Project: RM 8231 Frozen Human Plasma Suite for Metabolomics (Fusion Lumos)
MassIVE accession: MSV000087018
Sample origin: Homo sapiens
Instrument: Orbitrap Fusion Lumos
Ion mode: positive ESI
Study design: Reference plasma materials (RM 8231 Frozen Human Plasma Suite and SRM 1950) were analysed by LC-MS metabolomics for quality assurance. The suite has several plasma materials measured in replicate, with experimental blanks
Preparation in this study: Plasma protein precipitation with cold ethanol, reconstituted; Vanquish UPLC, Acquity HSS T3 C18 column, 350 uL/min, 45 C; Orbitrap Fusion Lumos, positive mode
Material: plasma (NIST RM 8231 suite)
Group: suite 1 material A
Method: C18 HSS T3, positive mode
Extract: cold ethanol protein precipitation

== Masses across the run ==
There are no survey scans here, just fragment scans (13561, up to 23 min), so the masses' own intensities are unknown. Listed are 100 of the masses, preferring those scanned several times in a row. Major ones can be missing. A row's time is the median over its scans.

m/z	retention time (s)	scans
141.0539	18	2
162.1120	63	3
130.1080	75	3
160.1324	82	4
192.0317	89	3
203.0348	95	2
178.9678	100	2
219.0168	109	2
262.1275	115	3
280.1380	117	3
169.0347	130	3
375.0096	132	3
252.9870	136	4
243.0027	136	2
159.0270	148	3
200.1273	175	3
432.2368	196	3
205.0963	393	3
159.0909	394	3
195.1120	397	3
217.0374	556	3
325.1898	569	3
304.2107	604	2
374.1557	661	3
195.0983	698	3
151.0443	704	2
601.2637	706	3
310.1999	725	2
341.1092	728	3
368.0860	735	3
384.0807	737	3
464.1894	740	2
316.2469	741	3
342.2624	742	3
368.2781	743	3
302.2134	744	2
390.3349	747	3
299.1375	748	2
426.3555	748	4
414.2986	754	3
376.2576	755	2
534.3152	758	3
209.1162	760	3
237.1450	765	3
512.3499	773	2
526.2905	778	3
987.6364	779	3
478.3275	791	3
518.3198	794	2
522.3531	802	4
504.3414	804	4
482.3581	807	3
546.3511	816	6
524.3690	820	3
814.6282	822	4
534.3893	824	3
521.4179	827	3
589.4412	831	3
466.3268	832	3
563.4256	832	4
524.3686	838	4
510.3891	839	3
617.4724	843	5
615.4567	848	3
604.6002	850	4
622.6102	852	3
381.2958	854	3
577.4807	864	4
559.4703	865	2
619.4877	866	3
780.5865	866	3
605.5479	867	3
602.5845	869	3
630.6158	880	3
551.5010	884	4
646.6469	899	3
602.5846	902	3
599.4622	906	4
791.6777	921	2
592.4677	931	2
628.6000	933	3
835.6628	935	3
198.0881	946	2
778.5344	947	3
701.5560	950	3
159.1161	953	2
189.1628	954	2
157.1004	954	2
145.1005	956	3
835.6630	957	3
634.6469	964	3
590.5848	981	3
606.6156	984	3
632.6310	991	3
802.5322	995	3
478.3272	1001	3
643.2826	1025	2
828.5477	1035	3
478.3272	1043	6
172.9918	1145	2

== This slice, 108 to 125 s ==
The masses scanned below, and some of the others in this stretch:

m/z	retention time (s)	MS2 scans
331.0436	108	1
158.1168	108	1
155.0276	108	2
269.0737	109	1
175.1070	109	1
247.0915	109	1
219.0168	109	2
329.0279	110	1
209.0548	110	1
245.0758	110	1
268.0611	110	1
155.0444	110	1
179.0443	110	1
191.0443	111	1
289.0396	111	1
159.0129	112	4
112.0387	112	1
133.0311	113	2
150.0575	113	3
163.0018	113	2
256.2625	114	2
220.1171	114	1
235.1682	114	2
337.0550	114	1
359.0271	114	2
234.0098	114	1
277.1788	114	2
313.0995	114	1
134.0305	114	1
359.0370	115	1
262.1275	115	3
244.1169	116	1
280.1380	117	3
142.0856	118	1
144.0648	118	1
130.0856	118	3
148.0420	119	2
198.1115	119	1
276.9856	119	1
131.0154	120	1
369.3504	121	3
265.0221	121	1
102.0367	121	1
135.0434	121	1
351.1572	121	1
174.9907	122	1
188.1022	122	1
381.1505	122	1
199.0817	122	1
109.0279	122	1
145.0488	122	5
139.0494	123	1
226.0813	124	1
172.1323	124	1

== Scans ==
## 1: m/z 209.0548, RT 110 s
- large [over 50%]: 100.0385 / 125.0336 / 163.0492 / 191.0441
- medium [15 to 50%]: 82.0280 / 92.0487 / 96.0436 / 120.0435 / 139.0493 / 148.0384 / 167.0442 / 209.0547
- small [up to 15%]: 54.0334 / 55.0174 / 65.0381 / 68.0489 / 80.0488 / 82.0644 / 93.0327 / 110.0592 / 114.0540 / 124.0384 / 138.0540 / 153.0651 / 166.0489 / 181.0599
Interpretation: Ion formula C9H9N2O4+; adduct and structure open.
Annotated peaks: 54.0334 C3H4N+; 55.0174 C3H3O+; 65.0381 C5H5+; 68.0489 C4H6N+; 82.0280 C4H4NO+; 92.0487 C6H6N+; 96.0436 C5H6NO+; 100.0385 C4H6NO2+; 110.0592 C6H8NO+ (C3HNO3 lost); 120.0435 C7H6NO+ (C2H3NO3 lost); 125.0336 C5H5N2O2+ (C4H4O2 lost); 138.0540 C7H8NO2+ (C2HNO2 lost); 139.0493 C6H7N2O2+ (C3H2O2 lost); 148.0384 C8H6NO2+ (CH3NO2 lost); 153.0651 C7H9N2O2+ (C2O2 lost); 163.0492 C8H7N2O2+ (CH2O2 lost); 166.0489 C8H8NO3+ (HNCO lost); 167.0442 C7H7N2O3+ (C2H2O lost); 191.0441 C9H7N2O3+ (H2O lost); 209.0547 C9H9N2O4+ precursor

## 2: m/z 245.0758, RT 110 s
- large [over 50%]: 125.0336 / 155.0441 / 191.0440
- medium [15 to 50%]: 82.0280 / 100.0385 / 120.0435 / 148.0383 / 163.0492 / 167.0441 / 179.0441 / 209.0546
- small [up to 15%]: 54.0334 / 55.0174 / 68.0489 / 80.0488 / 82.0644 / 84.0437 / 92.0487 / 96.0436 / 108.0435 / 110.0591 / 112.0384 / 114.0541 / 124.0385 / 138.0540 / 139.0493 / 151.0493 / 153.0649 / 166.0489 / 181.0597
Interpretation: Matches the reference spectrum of Pseudouridine. Formula C9H12N2O6, ion [M+H]+, structure O=c1[nH]cc(C2OC(CO)C(O)C2O)c(=O)[nH]1.
Annotated peaks: 54.0334 C3H4N+; 55.0174 C3H3O+; 68.0489 C4H6N+; 80.0488 C5H6N+; 82.0280 C4H4NO+; 82.0644 C5H8N+; 84.0437 C4H6NO+; 92.0487 C6H6N+; 96.0436 C5H6NO+; 108.0435 C6H6NO+; 110.0591 C6H8NO+; 112.0384 C5H6NO2+; 120.0435 C7H6NO+; 124.0385 C6H6NO2+; 125.0336 C5H5N2O2+; 138.0540 C7H8NO2+; 139.0493 C6H7N2O2+; 148.0383 C8H6NO2+; 151.0493 C7H7N2O2+ (C2H6O4 lost); 155.0441 C6H7N2O3+ (C3H6O3 lost); 163.0492 C8H7N2O2+; 166.0489 C8H8NO3+ (CH5NO3 lost); 167.0441 C7H7N2O3+ (C2H6O3 lost); 179.0441 C8H7N2O3+; 181.0597 C8H9N2O3+ (CH2O2 + H2O lost); 191.0440 C9H7N2O3+ (3 H2O lost)

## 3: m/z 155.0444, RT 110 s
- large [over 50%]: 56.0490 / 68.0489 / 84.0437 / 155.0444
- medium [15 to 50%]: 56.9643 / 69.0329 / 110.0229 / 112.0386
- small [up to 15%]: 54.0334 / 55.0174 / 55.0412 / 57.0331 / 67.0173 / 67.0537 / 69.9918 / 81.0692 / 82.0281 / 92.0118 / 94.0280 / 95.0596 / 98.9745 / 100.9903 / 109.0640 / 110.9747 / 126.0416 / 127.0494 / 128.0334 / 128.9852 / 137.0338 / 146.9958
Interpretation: Ion formula C6H7N2O3+; adduct and structure open.
Annotated peaks: 54.0334 C3H4N+; 55.0174 C3H3O+; 56.0490 C3H6N+ (C3HNO3 lost); 57.0331 C3H5O+ (C3H2N2O2 lost); 67.0173 C4H3O+ (C2H4N2O2 lost); 68.0489 C4H6N+ (C2HNO3 lost); 69.0329 C4H5O+ (C2H2N2O2 lost); 69.9918 C2NO2+ (C4H7NO lost); 82.0281 C4H4NO+ (C2H3NO2 lost); 84.0437 C4H6NO+ (C2HNO2 lost); 94.0280 C5H4NO+ (CH3NO2 lost); 110.0229 C5H4NO2+ (CH3NO lost); 112.0386 C5H6NO2+ (HNCO lost); 126.0416 C5H6N2O2+•; 127.0494 C5H7N2O2+ (CO lost); 128.0334 C5H6NO3+ (HCN lost); 155.0444 C6H7N2O3+ precursor

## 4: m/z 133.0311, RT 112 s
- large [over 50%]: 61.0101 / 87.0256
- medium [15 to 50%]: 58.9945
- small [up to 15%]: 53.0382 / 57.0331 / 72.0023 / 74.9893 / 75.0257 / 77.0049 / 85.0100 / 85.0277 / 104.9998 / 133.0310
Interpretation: Ion C5H9O2S+, likely [M+H]+ of C5H8O2S; structure open. Class: Lactones.
Ranked candidates for C5H8O2S [M+H]+: 3-methylsulfanyloxolan-2-one, CSC1CCOC1=O (0.42); other (0.58)
Annotated peaks: 53.0382 C4H5+ (CH4O2S lost); 57.0331 C3H5O+ (C2H4OS lost); 58.9945 C2H3S+ (C3H6O2 lost); 61.0101 C2H5S+ (C3H4O2 lost); 74.9893 C2H3OS+ (C3H6O lost); 77.0049 C2H5OS+ (C3H4O lost); 85.0100 C4H5S+ (CH4O2 lost); 85.0277 C4H5O2+ (CH4S lost); 87.0256 C4H7S+ (CH2O2 lost); 133.0310 C5H9O2S+ precursor

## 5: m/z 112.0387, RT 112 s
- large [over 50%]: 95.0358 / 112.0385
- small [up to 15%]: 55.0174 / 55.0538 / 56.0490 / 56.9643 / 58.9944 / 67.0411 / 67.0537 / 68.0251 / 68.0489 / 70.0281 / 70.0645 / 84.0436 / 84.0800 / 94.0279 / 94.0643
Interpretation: Ion formula C5H6NO2+; adduct and structure open.
Ranked candidates for C5H5NO2 [M+H]+: 1-oxidopyridin-1-ium-3-ol, [O-][n+]1cccc(O)c1 (0.15); N-pyran-4-ylidenehydroxylamine, ON=c1ccocc1 (0.09); [O-][n+]1ccc(O)cc1 (in silico) (0.08); other (0.68)
Annotated peaks: 56.0490 C3H6N+ (C2O2 lost); 68.0489 C4H6N+ (CO2 lost); 84.0436 C4H6NO+ (CO lost); 94.0279 C5H4NO+ (H2O lost); 95.0358 C5H5NO+•; 112.0385 C5H6NO2+ precursor

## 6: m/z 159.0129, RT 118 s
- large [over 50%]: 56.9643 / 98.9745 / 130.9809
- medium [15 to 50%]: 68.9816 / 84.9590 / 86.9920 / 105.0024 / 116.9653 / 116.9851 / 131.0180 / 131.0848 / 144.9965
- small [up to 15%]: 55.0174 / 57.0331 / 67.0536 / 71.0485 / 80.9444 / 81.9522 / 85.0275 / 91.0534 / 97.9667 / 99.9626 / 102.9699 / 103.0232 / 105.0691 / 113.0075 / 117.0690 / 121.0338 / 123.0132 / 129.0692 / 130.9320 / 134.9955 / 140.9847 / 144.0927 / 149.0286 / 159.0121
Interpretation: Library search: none. No confident formula. Losses from the precursor: CO to 131.0180, C2H4 to 130.9809, C3H6 to 116.9653.

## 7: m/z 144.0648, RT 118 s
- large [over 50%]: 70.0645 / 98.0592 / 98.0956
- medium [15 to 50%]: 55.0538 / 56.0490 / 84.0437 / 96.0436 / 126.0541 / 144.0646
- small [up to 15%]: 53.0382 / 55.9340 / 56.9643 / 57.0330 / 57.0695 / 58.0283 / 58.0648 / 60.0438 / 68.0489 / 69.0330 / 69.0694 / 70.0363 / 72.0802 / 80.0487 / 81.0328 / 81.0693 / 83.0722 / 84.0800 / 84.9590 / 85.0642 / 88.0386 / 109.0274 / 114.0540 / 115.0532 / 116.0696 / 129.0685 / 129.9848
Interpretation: Ion formula C6H10NO3+; adduct and structure open.
Annotated peaks: 53.0382 C4H5+ (C2H5NO3 lost); 55.0538 C4H7+ (C2H3NO3 lost); 56.0490 C3H6N+ (C3H4O3 lost); 57.0330 C3H5O+ (C3H5NO2 lost); 57.0695 C4H9+ (C2HNO3 lost); 58.0283 C2H4NO+ (C4H6O2 lost); 58.0648 C3H8N+ (C3H2O3 lost); 60.0438 C2H6NO+ (C4H4O2 lost); 68.0489 C4H6N+ (C2H4O3 lost); 69.0330 C4H5O+ (C2H5NO2 lost); 69.0694 C5H9+ (CHNO3 lost); 70.0645 C4H8N+ (C2H2O3 lost); 72.0802 C4H10N+ (C2O3 lost); 80.0487 C5H6N+ (CH2O2 + H2O lost); 81.0328 C5H5O+ (CH5NO2 lost); 84.0437 C4H6NO+ (C2H4O2 lost); 85.0642 C5H9O+ (CHNO2 lost); 88.0386 C3H6NO2+ (C3H4O lost); 96.0436 C5H6NO+ (CH4O2 lost); 98.0592 C5H8NO+ (CH2O2 lost); 109.0274 C6H5O2+ (H2O + NH3 lost); 114.0540 C5H8NO2+ (CH2O lost); 116.0696 C5H10NO2+ (CO lost); 126.0541 C6H8NO2+ (H2O lost); 144.0646 C6H10NO3+ precursor

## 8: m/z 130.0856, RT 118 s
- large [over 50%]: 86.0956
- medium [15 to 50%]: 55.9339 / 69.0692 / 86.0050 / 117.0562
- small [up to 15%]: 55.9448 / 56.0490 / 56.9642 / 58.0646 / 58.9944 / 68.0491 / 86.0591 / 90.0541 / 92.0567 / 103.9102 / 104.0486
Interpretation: Ion C6H12NO2+, likely [M+H]+ of C6H11NO2; structure open.
Annotated peaks: 58.0646 C3H8N+ (C3H4O2 lost); 69.0692 C5H9+ (CH3NO2 lost); 86.0591 C4H8NO+ (C2H4O lost); 86.0956 C5H12N+ (CO2 lost); 90.0541 C3H8NO2+ (C3H4 lost)

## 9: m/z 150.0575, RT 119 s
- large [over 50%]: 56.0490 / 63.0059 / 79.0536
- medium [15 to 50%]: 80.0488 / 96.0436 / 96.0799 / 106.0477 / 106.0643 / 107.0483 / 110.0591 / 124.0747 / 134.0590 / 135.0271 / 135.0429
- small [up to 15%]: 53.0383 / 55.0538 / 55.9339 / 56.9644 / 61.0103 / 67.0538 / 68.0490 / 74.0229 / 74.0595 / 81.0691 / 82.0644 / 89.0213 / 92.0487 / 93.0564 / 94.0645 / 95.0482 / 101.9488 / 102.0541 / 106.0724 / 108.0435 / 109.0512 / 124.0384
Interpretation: Ion formula C5H12NO2S+; adduct and structure open. This scan alone may not settle the call. Some main peaks are unassigned, so the spectrum may be mixed.

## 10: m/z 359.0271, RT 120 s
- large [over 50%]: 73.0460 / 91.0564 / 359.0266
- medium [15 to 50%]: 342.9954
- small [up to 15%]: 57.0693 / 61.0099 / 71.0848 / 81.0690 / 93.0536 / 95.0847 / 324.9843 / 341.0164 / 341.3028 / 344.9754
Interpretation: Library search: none. No confident formula. By mass alone: 71.0848 C5H11+, 57.0693 C4H9+.

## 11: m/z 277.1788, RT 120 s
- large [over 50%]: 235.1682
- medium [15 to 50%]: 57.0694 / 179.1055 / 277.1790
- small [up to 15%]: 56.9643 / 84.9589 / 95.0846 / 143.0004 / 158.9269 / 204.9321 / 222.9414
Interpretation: Tentatively (2,6-ditert-butyl-4-formylphenyl) acetate, CC(=O)Oc1c(C(C)(C)C)cc(C=O)cc1C(C)(C)C or a related isomer (C17H24O3, [M+H]+).
Ranked candidates for C17H24O3 [M+H]+: (2,6-ditert-butyl-4-formylphenyl) acetate, CC(=O)Oc1c(C(C)(C)C)cc(C=O)cc1C(C)(C)C (0.29); (2,4-ditert-butyl-6-formylphenyl) acetate, CC(=O)Oc1c(C=O)cc(C(C)(C)C)cc1C(C)(C)C (0.05); (3,6-ditert-butyl-2-formylphenyl) acetate, CC(=O)Oc1c(C(C)(C)C)ccc(C(C)(C)C)c1C=O (0.03); CC(=O)OC=C1C=C(C(C)(C)C)C(=O)C(C(C)(C)C)=C1 (0.03); other (0.60)
Annotated peaks: 57.0694 C4H9+; 179.1055 C11H15O2+ (C6H10O lost); 235.1682 C15H23O2+ (C2H2O lost); 277.1790 C17H25O3+ precursor

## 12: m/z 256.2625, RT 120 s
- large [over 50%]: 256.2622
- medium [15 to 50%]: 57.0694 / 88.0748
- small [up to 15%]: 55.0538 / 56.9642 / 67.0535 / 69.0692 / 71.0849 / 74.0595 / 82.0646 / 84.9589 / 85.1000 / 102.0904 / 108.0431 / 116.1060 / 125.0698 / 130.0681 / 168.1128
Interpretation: Likely Palmitamide, CCCCCCCCCCCCCCCC(N)=O or a close isomer (C16H33NO, [M+H]+). Class: Fatty Acyls.
Ranked candidates for C16H33NO [M+H]+: Palmitamide, CCCCCCCCCCCCCCCC(N)=O (0.44); other (0.56)
Annotated peaks: 55.0538 C4H7+; 57.0694 C4H9+; 67.0535 C5H7+; 69.0692 C5H9+; 71.0849 C5H11+; 74.0595 C3H8NO+; 82.0646 C5H8N+; 85.1000 C6H13+; 88.0748 C4H10NO+; 102.0904 C5H12NO+; 116.1060 C6H14NO+; 256.2622 C16H34NO+ precursor

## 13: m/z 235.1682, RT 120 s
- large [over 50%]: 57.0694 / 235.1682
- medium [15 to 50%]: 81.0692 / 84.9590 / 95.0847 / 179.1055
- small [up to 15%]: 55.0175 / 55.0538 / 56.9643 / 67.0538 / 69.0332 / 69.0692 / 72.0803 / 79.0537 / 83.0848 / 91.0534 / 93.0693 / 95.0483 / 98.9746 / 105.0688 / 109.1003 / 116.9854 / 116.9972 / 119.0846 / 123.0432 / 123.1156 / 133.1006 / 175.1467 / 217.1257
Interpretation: Tentatively 3,5-Ditert-butyl-4-hydroxybenzaldehyde, CC(C)(C)c1cc(C=O)cc(C(C)(C)C)c1O or a related isomer (C15H22O2, [M+H]+).
Ranked candidates for C15H22O2 [M+H]+: 3,5-Ditert-butyl-4-hydroxybenzaldehyde, CC(C)(C)c1cc(C=O)cc(C(C)(C)C)c1O (0.36); 3,5-Di-tert-butylsalicylaldehyde, CC(C)(C)c1cc(C=O)c(O)c(C(C)(C)C)c1 (0.12); other (0.52)
Annotated peaks: 55.0175 C3H3O+; 55.0538 C4H7+; 57.0694 C4H9+; 67.0538 C5H7+; 69.0332 C4H5O+; 69.0692 C5H9+; 79.0537 C6H7+; 81.0692 C6H9+; 83.0848 C6H11+; 91.0534 C7H7+; 93.0693 C7H9+; 95.0483 C6H7O+; 95.0847 C7H11+; 105.0688 C8H9+; 109.1003 C8H13+; 119.0846 C9H11+; 123.0432 C7H7O2+; 123.1156 C9H15+; 133.1006 C10H13+; 175.1467 C13H19+ (C2H4O2 lost); 179.1055 C11H15O2+ (C4H8 lost); 235.1682 C15H23O2+ precursor

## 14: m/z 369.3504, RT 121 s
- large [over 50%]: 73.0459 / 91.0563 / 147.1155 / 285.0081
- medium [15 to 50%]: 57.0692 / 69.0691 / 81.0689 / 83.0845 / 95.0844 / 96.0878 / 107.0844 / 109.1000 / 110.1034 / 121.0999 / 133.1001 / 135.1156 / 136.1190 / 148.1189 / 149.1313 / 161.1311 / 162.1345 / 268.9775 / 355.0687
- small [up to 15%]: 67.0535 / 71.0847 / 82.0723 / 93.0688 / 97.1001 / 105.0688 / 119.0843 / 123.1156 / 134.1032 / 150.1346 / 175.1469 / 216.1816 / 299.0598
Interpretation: Ion formula C27H45+; adduct and structure open. This scan alone may not settle the call.
Ranked candidates: Cholestan-3-One, CC(C)CCCC(C)C1CCC2C3CCC4CC(=O)CCC4(C)C3CCC12C as [M+H-H2O]+ (0.16); 5-beta-cholestan-3-beta,6-beta-diol, CC(C)CCCC(C)C1CCC2C3CC(O)C4CC(O)CCC4(C)C3CCC12C as [M+H-2H2O]+ (0.06); 5beta-cholestane-3alpha,7alpha-diol, CC(C)CCCC(C)C1CCC2C3C(O)CC4CC(O)CCC4(C)C3CCC12C as [M+H-2H2O]+ (0.06); 5alpha-Hydroxycholesterol, CC(C)CCCC(C)C1CCC2C3CCC4(O)CC(O)CCC4(C)C3CCC12C as [M+H-2H2O]+ (0.05); CC(C)CCCC(C)C1CCC2C3CCC4CC(O)CC(O)C4(C)C3CCC12C as [M+H-2H2O]+ (0.05); other (0.62)
Annotated peaks: 57.0692 C4H9+; 67.0535 C5H7+; 69.0691 C5H9+; 71.0847 C5H11+; 81.0689 C6H9+; 83.0845 C6H11+; 93.0688 C7H9+; 95.0844 C7H11+; 97.1001 C7H13+; 105.0688 C8H9+; 107.0844 C8H11+; 109.1000 C8H13+; 119.0843 C9H11+; 121.0999 C9H13+; 123.1156 C9H15+; 133.1001 C10H13+; 135.1156 C10H15+; 147.1155 C11H15+; 149.1313 C11H17+; 161.1311 C12H17+; 175.1469 C13H19+

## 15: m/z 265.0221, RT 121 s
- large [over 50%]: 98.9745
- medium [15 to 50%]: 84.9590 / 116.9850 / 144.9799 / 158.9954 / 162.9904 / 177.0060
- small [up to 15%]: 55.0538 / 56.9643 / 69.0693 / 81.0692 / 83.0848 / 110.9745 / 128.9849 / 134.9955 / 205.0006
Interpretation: Probably not a sample metabolite as such: calcium adduct ion, CaC7H13O8+.

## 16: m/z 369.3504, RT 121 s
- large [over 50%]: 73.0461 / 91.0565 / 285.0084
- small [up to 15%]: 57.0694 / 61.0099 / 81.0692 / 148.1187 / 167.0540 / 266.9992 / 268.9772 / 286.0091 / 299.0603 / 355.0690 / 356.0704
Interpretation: Reads as siloxane background ion.

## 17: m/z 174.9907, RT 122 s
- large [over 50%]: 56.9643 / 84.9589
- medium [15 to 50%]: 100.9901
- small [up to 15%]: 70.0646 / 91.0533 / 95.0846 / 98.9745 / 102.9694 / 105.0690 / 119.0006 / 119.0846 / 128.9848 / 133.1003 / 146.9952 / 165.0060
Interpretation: Probably not a sample metabolite as such: calcium adduct ion, CaC4H7O5+. This scan alone may not settle the call.

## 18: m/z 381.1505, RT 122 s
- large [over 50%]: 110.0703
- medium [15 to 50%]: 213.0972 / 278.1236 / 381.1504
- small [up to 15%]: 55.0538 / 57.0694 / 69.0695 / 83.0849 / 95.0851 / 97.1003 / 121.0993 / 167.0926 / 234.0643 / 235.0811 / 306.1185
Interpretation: Best ion formula, uncertain: C15H21N6O6+.
Annotated peaks: 55.0538 C4H7+; 57.0694 C4H9+; 69.0695 C5H9+; 83.0849 C6H11+; 95.0851 C7H11+; 97.1003 C7H13+; 110.0703 C5H8N3+; 213.0972 C8H13N4O3+; 234.0643 C14H8N3O+; 235.0811 C10H11N4O3+; 381.1504 C15H21N6O6+ precursor

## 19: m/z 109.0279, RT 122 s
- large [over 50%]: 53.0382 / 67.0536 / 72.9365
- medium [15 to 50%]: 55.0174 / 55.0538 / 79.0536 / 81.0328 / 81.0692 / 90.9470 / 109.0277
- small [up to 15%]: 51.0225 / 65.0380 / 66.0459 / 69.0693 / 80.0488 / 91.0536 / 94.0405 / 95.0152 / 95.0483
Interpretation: Best ion formula, uncertain: C6H5O2+.

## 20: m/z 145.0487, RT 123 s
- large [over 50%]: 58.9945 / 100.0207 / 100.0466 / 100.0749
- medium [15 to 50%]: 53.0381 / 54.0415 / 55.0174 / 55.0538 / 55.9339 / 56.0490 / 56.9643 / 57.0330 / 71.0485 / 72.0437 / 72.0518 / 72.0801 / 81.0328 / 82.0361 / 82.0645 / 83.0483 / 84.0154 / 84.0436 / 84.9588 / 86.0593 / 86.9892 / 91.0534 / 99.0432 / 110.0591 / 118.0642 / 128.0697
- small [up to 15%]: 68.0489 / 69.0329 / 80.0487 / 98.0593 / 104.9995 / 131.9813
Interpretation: Ion formula C6H9O4+; adduct and structure open. Some main peaks are unassigned, so the spectrum may be mixed.

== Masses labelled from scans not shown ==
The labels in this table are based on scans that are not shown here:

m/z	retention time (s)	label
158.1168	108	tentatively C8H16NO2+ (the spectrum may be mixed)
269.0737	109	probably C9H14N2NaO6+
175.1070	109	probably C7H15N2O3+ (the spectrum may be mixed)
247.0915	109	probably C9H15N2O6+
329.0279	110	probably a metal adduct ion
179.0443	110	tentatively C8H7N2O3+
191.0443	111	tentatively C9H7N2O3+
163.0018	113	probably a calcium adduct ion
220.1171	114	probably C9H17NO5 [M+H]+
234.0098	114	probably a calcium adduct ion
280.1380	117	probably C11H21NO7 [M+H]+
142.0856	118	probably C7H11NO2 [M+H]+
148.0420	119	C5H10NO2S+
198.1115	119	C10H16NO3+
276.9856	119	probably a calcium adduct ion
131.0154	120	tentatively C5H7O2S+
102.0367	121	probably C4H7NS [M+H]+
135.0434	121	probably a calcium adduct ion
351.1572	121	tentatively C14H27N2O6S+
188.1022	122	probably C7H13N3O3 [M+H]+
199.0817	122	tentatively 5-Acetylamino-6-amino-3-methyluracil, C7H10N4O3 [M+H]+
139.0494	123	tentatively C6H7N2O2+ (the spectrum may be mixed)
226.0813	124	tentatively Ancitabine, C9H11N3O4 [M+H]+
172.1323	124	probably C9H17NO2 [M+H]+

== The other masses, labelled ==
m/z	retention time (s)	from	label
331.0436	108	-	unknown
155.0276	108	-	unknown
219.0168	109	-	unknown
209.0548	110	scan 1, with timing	probably [M+H-2H2O]+ of the molecule that gives 245.0758 (putatively Pseudouridine)
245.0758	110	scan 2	putatively Pseudouridine, C9H12N2O6 [M+H]+
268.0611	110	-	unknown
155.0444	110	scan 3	C6H7N2O3+
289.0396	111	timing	probably [M+2Na-H]+ of the molecule that gives 245.0758 (putatively Pseudouridine)
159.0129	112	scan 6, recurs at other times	unknown (perhaps background, or a peak's tail)
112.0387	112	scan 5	C5H6NO2+
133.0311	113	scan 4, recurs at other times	probably C5H8O2S [M+H]+ (perhaps background, or a peak's tail)
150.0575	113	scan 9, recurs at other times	probably C5H12NO2S+ (the spectrum may be mixed) (perhaps background, or a peak's tail)
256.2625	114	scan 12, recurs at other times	likely Palmitamide or an isomer, C16H33NO [M+H]+, usually a lab contaminant (perhaps background, or a peak's tail)
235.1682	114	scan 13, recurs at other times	tentatively 3,5-Ditert-butyl-4-hydroxybenzaldehyde or an isomer, C15H22O2 [M+H]+, usually a lab contaminant (perhaps background, or a peak's tail)
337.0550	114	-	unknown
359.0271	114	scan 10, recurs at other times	unknown (perhaps background, or a peak's tail)
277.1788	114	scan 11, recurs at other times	tentatively (2,6-ditert-butyl-4-formylphenyl) acetate or an isomer, C17H24O3 [M+H]+, usually a lab contaminant (perhaps background, or a peak's tail)
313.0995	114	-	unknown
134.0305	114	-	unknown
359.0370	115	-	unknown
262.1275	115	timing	probably [M+H-H2O]+ of the molecule that gives 280.1380 (C11H21NO7)
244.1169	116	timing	probably [M+H-2H2O]+ of the molecule that gives 280.1380 (C11H21NO7)
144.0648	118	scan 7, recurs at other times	C6H10NO3+ (perhaps background, or a peak's tail)
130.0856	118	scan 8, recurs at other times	probably C6H11NO2 [M+H]+ (perhaps background, or a peak's tail)
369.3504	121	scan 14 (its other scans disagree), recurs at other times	probably C27H45+ (perhaps background, or a peak's tail)
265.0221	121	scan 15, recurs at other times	probably a calcium adduct ion (perhaps background, or a peak's tail)
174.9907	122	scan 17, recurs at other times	probably a calcium adduct ion (perhaps background, or a peak's tail)
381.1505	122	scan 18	tentatively C15H21N6O6+
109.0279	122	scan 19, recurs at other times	tentatively C6H5O2+ (perhaps background, or a peak's tail)
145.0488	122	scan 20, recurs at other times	probably C6H9O4+ (the spectrum may be mixed) (perhaps background, or a peak's tail)

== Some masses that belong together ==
- At 110 s, 3 masses probably come from one molecule, putatively Pseudouridine (C9H12N2O6): 245.0758 [M+H]+, 209.0548 [M+H-2H2O]+ and 289.0396 [M+2Na-H]+.
- At 117 s, 3 masses probably come from one molecule, C11H21NO7: 280.1380 [M+H]+, 262.1275 [M+H-H2O]+ and 244.1169 [M+H-2H2O]+.